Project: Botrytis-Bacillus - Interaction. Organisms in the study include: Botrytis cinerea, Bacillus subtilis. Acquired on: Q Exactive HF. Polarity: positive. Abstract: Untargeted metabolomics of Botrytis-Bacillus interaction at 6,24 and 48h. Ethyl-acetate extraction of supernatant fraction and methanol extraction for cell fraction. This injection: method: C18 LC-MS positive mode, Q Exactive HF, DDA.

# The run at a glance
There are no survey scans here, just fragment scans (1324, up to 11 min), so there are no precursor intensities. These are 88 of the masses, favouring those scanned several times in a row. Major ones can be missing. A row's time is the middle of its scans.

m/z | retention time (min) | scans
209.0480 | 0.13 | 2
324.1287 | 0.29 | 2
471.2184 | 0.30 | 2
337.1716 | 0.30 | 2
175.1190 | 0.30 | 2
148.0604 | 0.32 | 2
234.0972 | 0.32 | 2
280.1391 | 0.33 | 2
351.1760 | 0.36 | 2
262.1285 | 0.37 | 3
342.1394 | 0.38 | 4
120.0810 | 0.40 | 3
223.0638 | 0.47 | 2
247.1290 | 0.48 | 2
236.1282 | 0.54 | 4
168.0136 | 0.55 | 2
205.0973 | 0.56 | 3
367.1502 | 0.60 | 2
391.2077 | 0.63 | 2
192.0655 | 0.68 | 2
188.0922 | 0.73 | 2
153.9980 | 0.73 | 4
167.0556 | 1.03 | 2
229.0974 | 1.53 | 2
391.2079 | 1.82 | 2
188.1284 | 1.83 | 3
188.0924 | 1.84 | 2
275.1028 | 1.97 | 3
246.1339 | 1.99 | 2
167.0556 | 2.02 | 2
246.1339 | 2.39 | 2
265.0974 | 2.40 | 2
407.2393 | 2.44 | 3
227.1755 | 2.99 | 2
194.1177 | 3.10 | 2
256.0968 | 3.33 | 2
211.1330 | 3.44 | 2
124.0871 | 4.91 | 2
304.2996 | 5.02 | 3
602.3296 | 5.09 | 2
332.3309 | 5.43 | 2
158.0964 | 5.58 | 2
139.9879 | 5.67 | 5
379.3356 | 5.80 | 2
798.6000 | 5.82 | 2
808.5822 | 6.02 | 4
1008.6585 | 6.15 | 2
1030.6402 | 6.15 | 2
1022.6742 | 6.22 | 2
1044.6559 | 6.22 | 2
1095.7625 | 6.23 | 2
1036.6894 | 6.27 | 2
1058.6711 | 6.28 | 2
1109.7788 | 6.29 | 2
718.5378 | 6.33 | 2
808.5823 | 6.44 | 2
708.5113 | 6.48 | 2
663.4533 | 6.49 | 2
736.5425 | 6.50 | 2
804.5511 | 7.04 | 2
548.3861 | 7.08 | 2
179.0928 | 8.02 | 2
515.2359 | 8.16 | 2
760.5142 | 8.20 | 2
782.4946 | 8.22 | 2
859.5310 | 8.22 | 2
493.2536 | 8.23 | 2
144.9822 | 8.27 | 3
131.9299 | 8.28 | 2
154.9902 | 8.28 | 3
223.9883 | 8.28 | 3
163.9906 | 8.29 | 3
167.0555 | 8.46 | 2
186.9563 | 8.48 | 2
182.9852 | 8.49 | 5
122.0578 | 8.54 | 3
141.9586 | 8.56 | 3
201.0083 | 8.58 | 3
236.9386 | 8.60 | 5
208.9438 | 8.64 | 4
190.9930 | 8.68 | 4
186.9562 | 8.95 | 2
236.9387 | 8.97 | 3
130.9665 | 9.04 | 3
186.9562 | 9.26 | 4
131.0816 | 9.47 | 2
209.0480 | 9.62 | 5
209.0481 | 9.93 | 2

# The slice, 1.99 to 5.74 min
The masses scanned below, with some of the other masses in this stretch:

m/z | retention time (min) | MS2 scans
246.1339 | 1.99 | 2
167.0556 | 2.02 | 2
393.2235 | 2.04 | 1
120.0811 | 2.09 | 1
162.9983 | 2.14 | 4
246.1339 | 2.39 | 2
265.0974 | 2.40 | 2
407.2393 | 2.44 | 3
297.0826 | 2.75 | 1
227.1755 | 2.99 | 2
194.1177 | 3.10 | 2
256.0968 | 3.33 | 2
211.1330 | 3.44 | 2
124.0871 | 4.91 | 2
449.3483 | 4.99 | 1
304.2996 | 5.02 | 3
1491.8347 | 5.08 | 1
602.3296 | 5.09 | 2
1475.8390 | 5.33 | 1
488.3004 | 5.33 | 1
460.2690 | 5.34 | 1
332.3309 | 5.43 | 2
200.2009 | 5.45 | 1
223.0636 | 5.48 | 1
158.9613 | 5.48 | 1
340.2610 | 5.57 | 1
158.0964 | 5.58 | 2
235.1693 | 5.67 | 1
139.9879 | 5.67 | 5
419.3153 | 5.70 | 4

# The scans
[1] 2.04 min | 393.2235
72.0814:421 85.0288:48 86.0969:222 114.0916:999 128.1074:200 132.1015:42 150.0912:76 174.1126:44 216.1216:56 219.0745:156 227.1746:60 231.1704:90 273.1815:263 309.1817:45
Ion C17H33N2O8+, likely [M+H]+ of C17H32N2O8; structure open. This scan alone may not settle the call. (p = 0.80).
Assigned peaks: 72.0814 C4H10N+; 85.0288 C4H5O2+; 86.0969 C5H12N+; 114.0916 C6H12NO+; 128.1074 C7H14NO+; 132.1015 C6H14NO2+; 150.0912 C9H12NO+; 174.1126 C8H16NO3+; 231.1704 C11H23N2O3+; 273.1815 C13H25N2O4+; 309.1817 C16H25N2O4+

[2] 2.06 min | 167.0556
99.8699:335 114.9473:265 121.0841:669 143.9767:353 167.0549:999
Likely inorganic or metal-containing ion. This scan alone may not settle the call. (p = 0.78)

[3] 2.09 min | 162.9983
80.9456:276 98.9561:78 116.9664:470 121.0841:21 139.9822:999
Likely inorganic or metal-containing ion. (p = 0.80)

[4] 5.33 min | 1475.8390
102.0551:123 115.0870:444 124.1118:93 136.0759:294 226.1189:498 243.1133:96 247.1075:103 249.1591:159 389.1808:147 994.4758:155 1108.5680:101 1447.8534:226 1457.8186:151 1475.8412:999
Ion C74H115N12O19+, likely [M+H]+ of C74H114N12O19; structure open. (p = 0.92). Class: Peptidomimetics.
Possible structures for C74H114N12O19 [M+H]+ (probability): SNA-60-367-17, CCC(C)C1N=C(O)C(Cc2ccc(O)cc2)N=C(O)C(CCC(N)=O)N=C(O)C2CCCN2C(=O)C(C(C)C)N=C(O)C(CCC(=O)O)N=C(O)C(C(C)O)N=C(O)C(NC(=O)C(CCCN)NC(=O)C(CCC(=O)O)NC(=O)CCCCCCCCCCCCC(C)C)Cc2ccc(cc2)OC1=O: 0.19; SNA-60-367-18, CCCCCCCCCCCCCCCC(=O)NC(CCC(=O)O)C(=O)NC(CCCN)C(=O)NC1Cc2ccc(cc2)OC(=O)C(C(C)CC)N=C(O)C(Cc2ccc(O)cc2)N=C(O)C(CCC(N)=O)N=C(O)C2CCCN2C(=O)C(C(C)C)N=C(O)C(CCC(=O)O)N=C(O)C(C(C)O)N=C1O: 0.16; not listed: 0.65
Assigned peaks: 102.0551 C4H8NO2+; 115.0870 C5H11N2O+; 124.1118 C8H14N+; 136.0759 C8H10NO+; 226.1189 C10H16N3O3+; 243.1133 C14H15N2O2+; 247.1075 C13H15N2O3+; 249.1591 C12H19N5O+•; 1447.8534 C73H115N12O18+ loss of CO; 1475.8412 C74H115N12O19+ (precursor)

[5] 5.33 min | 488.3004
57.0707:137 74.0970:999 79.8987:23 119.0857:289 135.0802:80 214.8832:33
Best ion formula, uncertain: C28H42NO6+. This scan alone may not settle the call. (p = 0.84).
Assigned peaks: 57.0707 C4H9+; 74.0970 C4H12N+; 119.0857 C9H11+; 135.0802 C9H11O+

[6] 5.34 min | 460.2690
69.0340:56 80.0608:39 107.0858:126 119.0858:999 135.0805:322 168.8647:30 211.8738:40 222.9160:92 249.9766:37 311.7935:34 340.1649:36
Composition C26H38NO6+; not identified further. This scan alone may not settle the call. (p = 0.93).
Assigned peaks: 69.0340 C4H5O+; 107.0858 C8H11+; 119.0858 C9H11+; 135.0805 C9H11O+

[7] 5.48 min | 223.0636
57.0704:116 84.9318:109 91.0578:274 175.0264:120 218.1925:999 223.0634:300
Likely metal adduct ion. This scan alone may not settle the call. (p = 0.82)

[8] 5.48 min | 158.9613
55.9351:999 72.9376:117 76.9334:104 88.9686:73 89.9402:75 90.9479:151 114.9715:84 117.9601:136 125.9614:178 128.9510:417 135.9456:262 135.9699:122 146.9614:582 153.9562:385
Likely inorganic or metal-containing ion. (p = 0.80)

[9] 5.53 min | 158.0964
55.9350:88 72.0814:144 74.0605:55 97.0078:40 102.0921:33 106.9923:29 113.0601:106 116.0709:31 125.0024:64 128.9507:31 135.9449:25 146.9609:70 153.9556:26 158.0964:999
No confident match or formula.

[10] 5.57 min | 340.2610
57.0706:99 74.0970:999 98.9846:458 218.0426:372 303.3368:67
Best ion formula, uncertain: C16H39NO4P+. (p = 0.51).
Assigned peaks: 57.0706 C4H9+; 98.9846 H4O4P+

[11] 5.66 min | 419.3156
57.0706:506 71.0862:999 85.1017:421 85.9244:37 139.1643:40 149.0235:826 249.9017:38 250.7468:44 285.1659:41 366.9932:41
Ion C26H43O4+, likely [M+H]+ of C26H42O4; structure open. (p = 0.97).
Assigned peaks: 57.0706 C4H9+; 71.0862 C5H11+; 85.1017 C6H13+; 149.0235 C8H5O3+

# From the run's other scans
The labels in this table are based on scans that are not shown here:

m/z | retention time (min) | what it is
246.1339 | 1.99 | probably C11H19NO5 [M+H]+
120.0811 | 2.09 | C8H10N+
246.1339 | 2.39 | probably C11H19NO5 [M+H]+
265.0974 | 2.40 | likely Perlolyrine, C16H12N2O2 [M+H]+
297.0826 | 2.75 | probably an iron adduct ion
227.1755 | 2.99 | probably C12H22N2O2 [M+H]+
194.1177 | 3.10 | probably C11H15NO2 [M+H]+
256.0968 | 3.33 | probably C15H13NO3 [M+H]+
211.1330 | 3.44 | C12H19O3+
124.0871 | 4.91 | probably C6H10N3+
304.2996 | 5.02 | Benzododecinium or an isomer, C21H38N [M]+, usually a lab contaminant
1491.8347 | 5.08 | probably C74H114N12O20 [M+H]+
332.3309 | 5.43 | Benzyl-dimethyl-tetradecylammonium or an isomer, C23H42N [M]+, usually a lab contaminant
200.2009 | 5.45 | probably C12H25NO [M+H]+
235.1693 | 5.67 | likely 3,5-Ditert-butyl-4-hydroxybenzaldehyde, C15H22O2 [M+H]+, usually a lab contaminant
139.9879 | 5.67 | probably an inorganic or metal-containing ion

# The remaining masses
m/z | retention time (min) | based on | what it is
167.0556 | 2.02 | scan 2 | probably an inorganic or metal-containing ion
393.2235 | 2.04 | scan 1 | probably C17H32N2O8 [M+H]+
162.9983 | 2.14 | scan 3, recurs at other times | probably an inorganic or metal-containing ion (perhaps background, or a peak's tail)
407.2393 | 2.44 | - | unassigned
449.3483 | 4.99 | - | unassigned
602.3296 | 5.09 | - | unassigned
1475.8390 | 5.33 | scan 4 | probably C74H114N12O19 [M+H]+
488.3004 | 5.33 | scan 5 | tentatively C28H42NO6+
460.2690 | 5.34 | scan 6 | probably C26H38NO6+
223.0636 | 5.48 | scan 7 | probably a metal adduct ion
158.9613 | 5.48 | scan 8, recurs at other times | probably an inorganic or metal-containing ion (perhaps background, or a peak's tail)
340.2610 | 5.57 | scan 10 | tentatively C16H39NO4P+
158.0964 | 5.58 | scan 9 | unassigned
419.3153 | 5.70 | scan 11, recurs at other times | probably C26H42O4 [M+H]+ (perhaps background, or a peak's tail)